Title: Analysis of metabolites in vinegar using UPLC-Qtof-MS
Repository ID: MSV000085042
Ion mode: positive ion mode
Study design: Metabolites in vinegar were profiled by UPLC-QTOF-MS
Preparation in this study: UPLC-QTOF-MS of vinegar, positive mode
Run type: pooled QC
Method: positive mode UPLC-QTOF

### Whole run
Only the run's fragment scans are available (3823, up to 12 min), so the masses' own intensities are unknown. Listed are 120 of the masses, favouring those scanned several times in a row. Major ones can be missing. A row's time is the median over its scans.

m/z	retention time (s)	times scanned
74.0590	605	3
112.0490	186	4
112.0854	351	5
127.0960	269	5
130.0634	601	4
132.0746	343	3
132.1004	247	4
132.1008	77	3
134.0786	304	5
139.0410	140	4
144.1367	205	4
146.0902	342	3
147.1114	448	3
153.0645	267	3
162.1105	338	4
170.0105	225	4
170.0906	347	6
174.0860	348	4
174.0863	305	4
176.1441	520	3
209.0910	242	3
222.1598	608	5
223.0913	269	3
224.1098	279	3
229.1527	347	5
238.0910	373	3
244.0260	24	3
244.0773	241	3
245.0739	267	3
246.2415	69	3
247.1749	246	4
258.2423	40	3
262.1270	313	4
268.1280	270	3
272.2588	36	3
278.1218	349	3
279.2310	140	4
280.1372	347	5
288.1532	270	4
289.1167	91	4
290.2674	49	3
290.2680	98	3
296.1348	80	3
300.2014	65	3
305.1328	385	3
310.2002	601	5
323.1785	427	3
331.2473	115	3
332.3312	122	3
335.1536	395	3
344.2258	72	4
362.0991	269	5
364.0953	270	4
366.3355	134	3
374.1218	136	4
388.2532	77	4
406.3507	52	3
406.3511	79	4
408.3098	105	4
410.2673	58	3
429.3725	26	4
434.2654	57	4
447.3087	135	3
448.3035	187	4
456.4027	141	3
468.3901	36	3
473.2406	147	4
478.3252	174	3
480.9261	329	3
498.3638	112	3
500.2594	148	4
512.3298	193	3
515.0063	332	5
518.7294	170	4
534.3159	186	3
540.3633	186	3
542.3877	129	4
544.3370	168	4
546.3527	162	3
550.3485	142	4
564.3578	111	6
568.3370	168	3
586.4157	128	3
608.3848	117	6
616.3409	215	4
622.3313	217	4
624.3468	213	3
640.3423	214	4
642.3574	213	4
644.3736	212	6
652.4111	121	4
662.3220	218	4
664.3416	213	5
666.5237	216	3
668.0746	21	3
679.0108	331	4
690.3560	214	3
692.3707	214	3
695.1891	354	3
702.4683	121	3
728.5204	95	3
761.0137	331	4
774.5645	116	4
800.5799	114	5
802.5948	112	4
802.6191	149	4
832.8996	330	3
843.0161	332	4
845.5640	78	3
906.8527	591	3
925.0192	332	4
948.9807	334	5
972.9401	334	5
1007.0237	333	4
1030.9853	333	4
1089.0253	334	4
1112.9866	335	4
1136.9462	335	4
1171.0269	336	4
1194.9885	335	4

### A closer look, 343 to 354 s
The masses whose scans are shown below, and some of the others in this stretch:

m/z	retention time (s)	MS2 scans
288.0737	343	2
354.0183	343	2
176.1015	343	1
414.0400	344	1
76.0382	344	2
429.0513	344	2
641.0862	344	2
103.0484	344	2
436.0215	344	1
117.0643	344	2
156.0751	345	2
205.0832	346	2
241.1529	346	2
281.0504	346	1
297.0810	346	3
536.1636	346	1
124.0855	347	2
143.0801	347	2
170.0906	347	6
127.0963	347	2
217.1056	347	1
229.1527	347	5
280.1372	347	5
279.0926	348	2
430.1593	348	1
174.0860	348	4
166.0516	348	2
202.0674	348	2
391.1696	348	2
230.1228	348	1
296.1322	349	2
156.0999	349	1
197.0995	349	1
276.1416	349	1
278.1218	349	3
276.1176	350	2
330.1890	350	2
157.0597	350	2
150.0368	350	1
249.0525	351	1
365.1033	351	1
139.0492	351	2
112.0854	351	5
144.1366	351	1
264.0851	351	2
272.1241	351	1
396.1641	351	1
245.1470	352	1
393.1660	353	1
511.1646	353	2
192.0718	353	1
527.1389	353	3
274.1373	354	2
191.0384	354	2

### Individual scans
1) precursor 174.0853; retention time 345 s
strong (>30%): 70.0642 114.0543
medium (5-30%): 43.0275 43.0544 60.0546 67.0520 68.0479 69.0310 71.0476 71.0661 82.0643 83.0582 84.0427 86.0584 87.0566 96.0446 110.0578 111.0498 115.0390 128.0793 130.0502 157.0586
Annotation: C6H12N3O3+; most likely C6H11N3O3 as [M+H]+. No structure assigned. Likely class: Carboxylic acids and derivatives.
Peaks: 43.0544 C3H7+; 67.0520 C5H7+; 68.0479 C4H6N+; 70.0642 C4H8N+; 71.0476 C4H7O+; 82.0643 C5H8N+; 83.0582 C4H7N2+; 84.0427 C4H6NO+; 86.0584 C4H8NO+; 87.0566 C3H7N2O+; 96.0446 C5H6NO+; 114.0543 C5H8NO2+; 115.0390 C5H7O3+; 128.0793 C5H10N3O+; 130.0502 C5H8NO3+; 157.0586 C6H9N2O3+
Possible structures for C6H11N3O3 [M+H]+ (probability): 2-oxoarginine, N=C(N)NCCCC(=O)C(=O)O: 29%; 5-(hydrazinylmethylideneamino)-2-oxopentanoic acid, NN=CNCCCC(=O)C(=O)O: 4%; none of these: 67%

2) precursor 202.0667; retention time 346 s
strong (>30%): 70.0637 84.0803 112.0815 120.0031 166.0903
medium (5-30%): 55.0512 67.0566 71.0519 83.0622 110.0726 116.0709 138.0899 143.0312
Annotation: Mass differences fit HCl to 166.0903. Fragments with one fitting formula: 116.0709 C5H10NO2+, 70.0637 C4H8N+. Commonly read as 70.0637 (proline immonium), though other structures fit. No confident formula. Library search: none.

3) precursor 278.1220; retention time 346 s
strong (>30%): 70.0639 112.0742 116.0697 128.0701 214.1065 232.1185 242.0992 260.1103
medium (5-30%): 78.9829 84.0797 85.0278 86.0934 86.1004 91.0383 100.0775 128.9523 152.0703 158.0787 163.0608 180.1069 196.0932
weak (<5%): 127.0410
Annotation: C11H20NO7+; most likely C11H19NO7 as [M+H]+. No structure assigned. Likely class: Carboxylic acids and derivatives.
Peaks: 70.0639 C4H8N+; 84.0797 C5H10N+; 85.0278 C4H5O2+; 91.0383 C3H7O3+; 112.0742 C6H10NO+; 116.0697 C5H10NO2+; 128.0701 C6H10NO2+; 152.0703 C8H10NO2+; 158.0787 C7H12NO3+; 163.0608 C6H11O5+; 214.1065 C10H16NO4+; 232.1185 C10H18NO5+; 242.0992 C11H16NO5+; 260.1103 C11H18NO6+
Possible structures for C11H19NO7 [M+H]+ (probability): O=C(O)C1CCCN1CC1(O)OCC(O)C(O)C1O: 9%; N-(1-Deoxy-1-fructosyl)proline, O=C(O)C1CCCN1CC1(O)OC(CO)C(O)C1O: 7%; O=C(O)C1CCCN1C1C(O)OC(CO)C(O)C1O: 4%; O=CC(O)C(O)C(O)C(O)CN1CCCC1C(=O)O (in silico): 3%; none of these: 77%

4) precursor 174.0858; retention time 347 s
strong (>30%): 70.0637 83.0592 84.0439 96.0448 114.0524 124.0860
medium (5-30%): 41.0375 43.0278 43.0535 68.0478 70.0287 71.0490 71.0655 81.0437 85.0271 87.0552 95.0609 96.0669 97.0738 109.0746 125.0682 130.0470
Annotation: C6H12N3O3+; most likely C6H11N3O3 as [M+H]+. No structure assigned. Likely class: Carboxylic acids and derivatives. This scan alone may not settle the call.
Peaks: 41.0375 C3H5+; 43.0535 C3H7+; 68.0478 C4H6N+; 70.0287 C3H4NO+; 70.0637 C4H8N+; 71.0490 C4H7O+; 81.0437 C4H5N2+; 83.0592 C4H7N2+; 84.0439 C4H6NO+; 85.0271 C4H5O2+; 87.0552 C3H7N2O+; 95.0609 C5H7N2+; 96.0448 C5H6NO+; 97.0738 C5H9N2+; 114.0524 C5H8NO2+

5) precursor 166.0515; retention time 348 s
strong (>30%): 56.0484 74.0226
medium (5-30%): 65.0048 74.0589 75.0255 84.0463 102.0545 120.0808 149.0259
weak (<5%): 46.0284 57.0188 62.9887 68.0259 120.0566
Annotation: Level 2: Methionine sulfoxide | C5H11NO3S | [M+H]+ | C[S+]([O-])CCC(N)C(=O)O. Compound class: Organic acids and derivatives > Carboxylic acids and derivatives.
Peaks: 56.0484 C3H6N+; 62.9887 CH3OS+; 65.0048 CH5OS+; 74.0226 C2H4NO2+; 74.0589 C3H8NO+; 102.0545 C4H8NO2+ (piece *CCC(N)C(=O)O); 149.0259 C5H9O3S+

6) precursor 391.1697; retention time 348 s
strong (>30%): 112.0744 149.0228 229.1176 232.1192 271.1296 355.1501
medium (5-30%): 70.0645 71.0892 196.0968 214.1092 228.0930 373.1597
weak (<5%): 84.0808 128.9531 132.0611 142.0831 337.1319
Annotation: C16H27N2O9+; most likely C16H26N2O9 as [M+H]+. No structure assigned. Likely class: Carboxylic acids and derivatives. This scan alone may not settle the call.
Peaks: 70.0645 C4H8N+; 112.0744 C6H10NO+; 149.0228 C8H5O3+; 196.0968 C10H14NO3+; 229.1176 C10H17N2O4+; 271.1296 C12H19N2O5+; 355.1501 C16H23N2O7+; 373.1597 C16H25N2O8+
Possible structures for C16H26N2O9 [M+H]+ (probability): O=C(CN1CCCC1C(=O)N1CC(O)CC1C(=O)O)C(O)C(O)C(O)CO (in silico): 14%; none of these: 86%

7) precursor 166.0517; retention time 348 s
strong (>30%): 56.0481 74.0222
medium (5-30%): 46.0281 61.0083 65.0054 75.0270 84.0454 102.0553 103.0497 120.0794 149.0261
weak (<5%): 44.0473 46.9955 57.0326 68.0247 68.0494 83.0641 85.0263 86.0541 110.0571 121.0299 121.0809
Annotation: Level 2: Methionine sulfoxide | C5H11NO3S | [M+H]+ | C[S+]([O-])CCC(N)C(=O)O. Belongs to Organic acids and derivatives > Carboxylic acids and derivatives.
Peaks: 46.9955 CH3S+; 56.0481 C3H6N+; 57.0326 C3H5O+; 65.0054 CH5OS+; 74.0222 C2H4NO2+; 84.0454 C4H6NO+; 85.0263 C4H5O2+; 102.0553 C4H8NO2+ (piece *CCC(N)C(=O)O); 121.0299 C4H9O2S+; 149.0261 C5H9O3S+

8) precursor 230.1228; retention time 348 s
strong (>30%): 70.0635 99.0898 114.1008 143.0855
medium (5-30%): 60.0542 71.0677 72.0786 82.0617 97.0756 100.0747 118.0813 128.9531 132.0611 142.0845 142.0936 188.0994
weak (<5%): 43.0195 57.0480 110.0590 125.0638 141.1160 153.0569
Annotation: Fragments with one fitting formula: 99.0898 C5H11N2+, 72.0786 C4H10N+, 70.0635 C4H8N+. Commonly read as 70.0635 (proline immonium), though other structures fit. No confident formula. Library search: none.

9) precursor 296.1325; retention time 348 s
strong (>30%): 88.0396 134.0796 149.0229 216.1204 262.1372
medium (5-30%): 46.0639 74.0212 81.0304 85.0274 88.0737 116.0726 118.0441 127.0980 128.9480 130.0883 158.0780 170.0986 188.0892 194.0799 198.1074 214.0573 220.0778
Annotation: Composition C11H22NO8+; not identified further. Another ion of the same compound would help confirm this.
Peaks: 46.0639 C2H8N+; 85.0274 C4H5O2+; 88.0396 C3H6NO2+; 88.0737 C4H10NO+; 134.0796 C5H12NO3+; 149.0229 C8H5O3+; 188.0892 C8H14NO4+; 194.0799 C10H12NO3+; 216.1204 C10H18NO4+; 220.0778 C8H14NO6+

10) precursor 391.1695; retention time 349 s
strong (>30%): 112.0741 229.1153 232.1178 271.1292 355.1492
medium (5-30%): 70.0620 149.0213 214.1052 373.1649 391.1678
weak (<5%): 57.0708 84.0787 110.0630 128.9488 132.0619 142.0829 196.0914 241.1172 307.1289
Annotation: C16H27N2O9+; most likely C16H26N2O9 as [M+H]+. No structure assigned. Likely class: Carboxylic acids and derivatives.
Peaks: 84.0787 C5H10N+; 112.0741 C6H10NO+; 149.0213 C8H5O3+; 214.1052 C10H16NO4+; 229.1153 C10H17N2O4+; 232.1178 C10H18NO5+; 271.1292 C12H19N2O5+; 355.1492 C16H23N2O7+; 391.1678 C16H27N2O9+ (precursor)
Possible structures for C16H26N2O9 [M+H]+ (probability): O=C(CN1CCCC1C(=O)N1CC(O)CC1C(=O)O)C(O)C(O)C(O)CO (in silico): 15%; none of these: 85%

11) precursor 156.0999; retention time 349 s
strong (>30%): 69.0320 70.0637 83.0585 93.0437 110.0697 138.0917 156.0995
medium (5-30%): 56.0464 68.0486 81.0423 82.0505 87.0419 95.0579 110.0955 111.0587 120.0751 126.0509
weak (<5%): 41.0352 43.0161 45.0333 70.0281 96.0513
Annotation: Fragments with one fitting formula: 87.0419 C4H7O2+, 70.0637 C4H8N+. Commonly read as 70.0637 (proline immonium), though other structures fit. No confident formula. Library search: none.

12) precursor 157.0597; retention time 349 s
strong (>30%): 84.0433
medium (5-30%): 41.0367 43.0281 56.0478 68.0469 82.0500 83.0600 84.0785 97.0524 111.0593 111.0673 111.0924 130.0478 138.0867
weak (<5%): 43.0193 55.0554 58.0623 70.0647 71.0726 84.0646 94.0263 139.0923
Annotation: Appears at about the same time as scan 1, and the two masses fit one molecule, C6H11N3O3, as [M+H]+ there and [M+H-NH3]+ here. So this ion is probably C6H9N2O3+.
Peaks: 41.0367 C3H5+; 55.0554 C4H7+; 56.0478 C3H6N+; 83.0600 C4H7N2+; 84.0433 C4H6NO+; 130.0478 C5H8NO3+

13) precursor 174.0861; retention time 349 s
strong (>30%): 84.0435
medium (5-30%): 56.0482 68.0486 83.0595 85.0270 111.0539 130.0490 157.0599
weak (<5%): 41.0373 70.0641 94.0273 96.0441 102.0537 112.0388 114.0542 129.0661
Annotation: Level 3: related to the [M+H]+ ion of Glycyl-L-glutamine, NCC(=O)NC(CCC(N)=O)C(=O)O, with -CH2O (-30.0106 Da). Formula C6H11N3O3, [M+H]+. The formula is firmer than the structure.
Peaks: 41.0373 C3H5+; 56.0482 C3H6N+; 68.0486 C4H6N+; 83.0595 C4H7N2+; 84.0435 C4H6NO+; 85.0270 C4H5O2+; 94.0273 C5H4NO+; 96.0441 C5H6NO+; 102.0537 C4H8NO2+; 111.0539 C5H7N2O+; 112.0388 C5H6NO2+; 114.0542 C5H8NO2+; 129.0661 C5H9N2O2+; 130.0490 C5H8NO3+; 157.0599 C6H9N2O3+

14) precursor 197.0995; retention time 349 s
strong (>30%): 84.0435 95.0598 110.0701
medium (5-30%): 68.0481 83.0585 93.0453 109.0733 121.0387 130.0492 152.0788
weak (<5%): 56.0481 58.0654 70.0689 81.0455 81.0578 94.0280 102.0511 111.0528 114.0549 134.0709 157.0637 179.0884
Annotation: C8H13N4O2+; most likely C8H12N4O2 as [M+H]+. No structure assigned. Likely class: Carboxylic acids and derivatives.
Peaks: 56.0481 C3H6N+; 68.0481 C4H6N+; 83.0585 C4H7N2+; 84.0435 C4H6NO+; 93.0453 C5H5N2+; 94.0280 C5H4NO+; 95.0598 C5H7N2+; 110.0701 C5H8N3+; 121.0387 C6H5N2O+

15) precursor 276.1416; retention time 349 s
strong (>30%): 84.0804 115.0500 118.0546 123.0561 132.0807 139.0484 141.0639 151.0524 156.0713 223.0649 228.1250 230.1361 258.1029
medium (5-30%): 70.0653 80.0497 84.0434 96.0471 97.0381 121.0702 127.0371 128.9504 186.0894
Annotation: Composition C12H22NO6+; not identified further. Another ion of the same compound would help confirm this.

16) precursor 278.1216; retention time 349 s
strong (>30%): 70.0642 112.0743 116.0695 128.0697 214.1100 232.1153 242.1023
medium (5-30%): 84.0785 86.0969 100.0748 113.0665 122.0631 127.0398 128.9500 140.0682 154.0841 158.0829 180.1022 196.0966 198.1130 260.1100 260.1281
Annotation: C11H20NO7+; most likely C11H19NO7 as [M+H]+. No structure assigned. Likely class: Carboxylic acids and derivatives.
Peaks: 70.0642 C4H8N+; 84.0785 C5H10N+; 86.0969 C5H12N+; 100.0748 C5H10NO+; 112.0743 C6H10NO+; 116.0695 C5H10NO2+; 127.0398 C6H7O3+; 128.0697 C6H10NO2+; 140.0682 C7H10NO2+; 154.0841 C8H12NO2+; 180.1022 C10H14NO2+; 196.0966 C10H14NO3+; 198.1130 C10H16NO3+; 232.1153 C10H18NO5+; 242.1023 C11H16NO5+; 260.1100 C11H18NO6+
Possible structures for C11H19NO7 [M+H]+ (probability): O=C(O)C1CCCN1CC1(O)OCC(O)C(O)C1O: 9%; N-(1-Deoxy-1-fructosyl)proline, O=C(O)C1CCCN1CC1(O)OC(CO)C(O)C1O: 7%; O=C(O)C1CCCN1C1C(O)OC(CO)C(O)C1O: 4%; O=CC(O)C(O)C(O)C(O)CN1CCCC1C(=O)O (in silico): 3%; none of these: 77%

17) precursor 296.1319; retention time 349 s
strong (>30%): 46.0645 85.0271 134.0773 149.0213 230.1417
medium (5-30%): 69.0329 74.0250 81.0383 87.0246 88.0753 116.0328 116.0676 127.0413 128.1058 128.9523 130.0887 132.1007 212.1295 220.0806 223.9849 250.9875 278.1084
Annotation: Composition C11H22NO8+; not identified further. Another ion of the same compound would help confirm this.

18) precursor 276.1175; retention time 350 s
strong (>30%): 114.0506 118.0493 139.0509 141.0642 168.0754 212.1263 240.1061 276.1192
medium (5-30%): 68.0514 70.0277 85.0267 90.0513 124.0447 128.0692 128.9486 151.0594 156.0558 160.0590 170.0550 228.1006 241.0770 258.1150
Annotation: Fragments with one fitting formula: 70.0277 C3H4NO+. No confident formula. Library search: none.

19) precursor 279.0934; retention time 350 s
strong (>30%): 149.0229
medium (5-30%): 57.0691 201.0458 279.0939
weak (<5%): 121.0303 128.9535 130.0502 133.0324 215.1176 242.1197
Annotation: Composition C11H16N2NaO5+; not identified further. Another ion of the same compound would help confirm this.
Peaks: 57.0691 C4H9+; 149.0229 C8H5O3+; 201.0458 C5H10N2NaO5+; 279.0939 C11H16N2NaO5+ (precursor)

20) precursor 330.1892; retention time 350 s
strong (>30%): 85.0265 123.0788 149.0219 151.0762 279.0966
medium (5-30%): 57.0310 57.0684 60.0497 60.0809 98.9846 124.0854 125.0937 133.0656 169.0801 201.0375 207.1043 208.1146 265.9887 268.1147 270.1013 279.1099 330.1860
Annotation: Fragments with one fitting formula: 60.0809 C3H10N+, 57.0684 C4H9+. No confident formula. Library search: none.

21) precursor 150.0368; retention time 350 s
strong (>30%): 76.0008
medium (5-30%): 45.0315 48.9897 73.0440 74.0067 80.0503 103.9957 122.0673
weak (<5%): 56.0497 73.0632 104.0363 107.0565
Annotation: Mass differences fit C2H6O to 103.9957. Fragments with one fitting formula: 45.0315 C2H5O+. No confident formula. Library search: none.

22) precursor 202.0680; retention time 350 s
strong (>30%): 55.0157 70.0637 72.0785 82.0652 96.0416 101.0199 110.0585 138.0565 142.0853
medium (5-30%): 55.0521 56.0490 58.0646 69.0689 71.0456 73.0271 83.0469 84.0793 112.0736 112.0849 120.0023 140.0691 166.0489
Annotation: Mass differences fit C5H7NO3 to 73.0271. Fragments with one fitting formula: 84.0793 C5H10N+, 73.0271 C3H5O2+, 72.0785 C4H10N+, 70.0637 C4H8N+, 69.0689 C5H9+, 58.0646 C3H8N+, 56.0490 C3H6N+, 55.0521 C4H7+, 55.0157 C3H3O+. Commonly read as 84.0793 (lysine or pipecolate immonium), 70.0637 (proline immonium), though other structures fit. No confident formula. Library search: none.

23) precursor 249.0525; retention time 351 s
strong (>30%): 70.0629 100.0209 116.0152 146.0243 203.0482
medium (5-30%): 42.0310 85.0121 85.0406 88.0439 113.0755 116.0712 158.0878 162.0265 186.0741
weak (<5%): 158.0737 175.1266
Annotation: C8H13N2O5S+; most likely C8H12N2O5S as [M+H]+. No structure assigned. Likely class: Carboxylic acids and derivatives.
Peaks: 70.0629 C4H8N+; 85.0406 C3H5N2O+; 100.0209 C4H6NS+; 116.0152 C4H6NOS+; 116.0712 C5H10NO2+; 186.0741 C8H12NO4+; 203.0482 C7H11N2O3S+
Possible structures for C8H12N2O5S [M+H]+ (probability): CC1(C(=O)O)NC(C(=O)NCC(=O)O)CS1 (in silico): 8%; O=C(O)CNC(=O)C1CSCC(C(=O)O)N1 (in silico): 4%; none of these: 88%

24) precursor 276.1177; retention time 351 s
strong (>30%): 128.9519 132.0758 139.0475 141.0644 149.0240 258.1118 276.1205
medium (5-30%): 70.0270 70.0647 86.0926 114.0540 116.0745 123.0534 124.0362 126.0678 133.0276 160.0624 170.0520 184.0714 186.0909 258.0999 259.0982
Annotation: Fragments with one fitting formula: 70.0647 C4H8N+, 70.0270 C3H4NO+. Commonly read as 70.0647 (proline immonium), though other structures fit. No confident formula. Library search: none.

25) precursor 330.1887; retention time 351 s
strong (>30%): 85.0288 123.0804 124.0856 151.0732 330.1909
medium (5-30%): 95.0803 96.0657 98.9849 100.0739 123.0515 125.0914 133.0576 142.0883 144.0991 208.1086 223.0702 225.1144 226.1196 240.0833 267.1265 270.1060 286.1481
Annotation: acylcarnitine; CAR 9:2;O2; C16H27NO6; [M+H]+.
Peaks: 85.0288 C4H5O2+; 100.0739 C5H10NO+; 123.0804 C8H11O+; 151.0732 C9H11O2+; 226.1196 C15H16NO+; 330.1909 C16H28NO6+ (precursor)

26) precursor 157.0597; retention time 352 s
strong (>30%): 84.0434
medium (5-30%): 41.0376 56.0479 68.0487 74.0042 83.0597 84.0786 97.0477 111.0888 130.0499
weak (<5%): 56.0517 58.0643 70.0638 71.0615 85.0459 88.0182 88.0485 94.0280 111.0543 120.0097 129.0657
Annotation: Elutes with scan 1, and the two masses fit one molecule, C6H11N3O3, as [M+H]+ there and [M+H-NH3]+ here. The ion is then C6H9N2O3+.
Peaks: 41.0376 C3H5+; 56.0479 C3H6N+; 68.0487 C4H6N+; 83.0597 C4H7N2+; 84.0434 C4H6NO+; 130.0499 C5H8NO3+

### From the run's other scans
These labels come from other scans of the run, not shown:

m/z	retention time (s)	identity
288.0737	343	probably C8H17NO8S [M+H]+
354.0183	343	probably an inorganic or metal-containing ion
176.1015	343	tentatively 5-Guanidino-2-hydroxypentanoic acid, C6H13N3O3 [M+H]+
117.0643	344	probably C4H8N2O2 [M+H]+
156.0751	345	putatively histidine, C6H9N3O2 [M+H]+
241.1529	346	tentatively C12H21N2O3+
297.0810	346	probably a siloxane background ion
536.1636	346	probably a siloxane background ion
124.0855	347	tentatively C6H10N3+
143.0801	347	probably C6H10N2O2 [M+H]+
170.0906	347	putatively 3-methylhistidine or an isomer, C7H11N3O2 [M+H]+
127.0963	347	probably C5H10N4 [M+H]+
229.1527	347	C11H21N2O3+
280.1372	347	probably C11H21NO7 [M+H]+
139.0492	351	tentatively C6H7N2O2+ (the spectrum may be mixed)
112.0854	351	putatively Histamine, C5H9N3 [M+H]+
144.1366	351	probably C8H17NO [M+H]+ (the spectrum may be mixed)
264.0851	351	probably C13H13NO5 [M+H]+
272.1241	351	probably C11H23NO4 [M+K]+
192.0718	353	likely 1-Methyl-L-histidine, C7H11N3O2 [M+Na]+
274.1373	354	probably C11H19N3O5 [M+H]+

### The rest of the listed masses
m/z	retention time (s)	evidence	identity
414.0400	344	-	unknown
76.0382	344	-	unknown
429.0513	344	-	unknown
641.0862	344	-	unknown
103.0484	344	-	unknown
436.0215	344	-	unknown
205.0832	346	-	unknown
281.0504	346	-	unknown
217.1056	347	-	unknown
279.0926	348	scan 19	probably C11H16N2NaO5+
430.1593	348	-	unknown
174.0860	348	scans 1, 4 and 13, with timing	probably [M+NH4]+ of the molecule that gives 157.0597 (C6H8N2O3)
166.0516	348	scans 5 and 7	putatively Methionine sulfoxide, C5H11NO3S [M+H]+
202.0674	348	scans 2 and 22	unknown
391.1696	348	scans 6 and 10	probably C16H26N2O9 [M+H]+
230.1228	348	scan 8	unknown
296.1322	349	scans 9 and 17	probably C11H22NO8+
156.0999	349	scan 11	unknown
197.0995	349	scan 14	probably C8H12N4O2 [M+H]+
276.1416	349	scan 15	probably C12H22NO6+
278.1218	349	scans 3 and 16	probably C11H19NO7 [M+H]+
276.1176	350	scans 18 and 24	unknown
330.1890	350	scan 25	CAR 9:2;O2, C16H27NO6 [M+H]+
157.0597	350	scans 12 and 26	probably C6H8N2O3 [M+H]+
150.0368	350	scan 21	unknown
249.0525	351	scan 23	probably C8H12N2O5S [M+H]+
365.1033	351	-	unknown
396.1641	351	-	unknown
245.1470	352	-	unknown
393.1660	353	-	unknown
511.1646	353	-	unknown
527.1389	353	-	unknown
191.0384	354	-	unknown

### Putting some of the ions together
- At 350 s, 2 masses probably come from one molecule, C6H8N2O3: 157.0597 [M+H]+ and 174.0860 [M+NH4]+.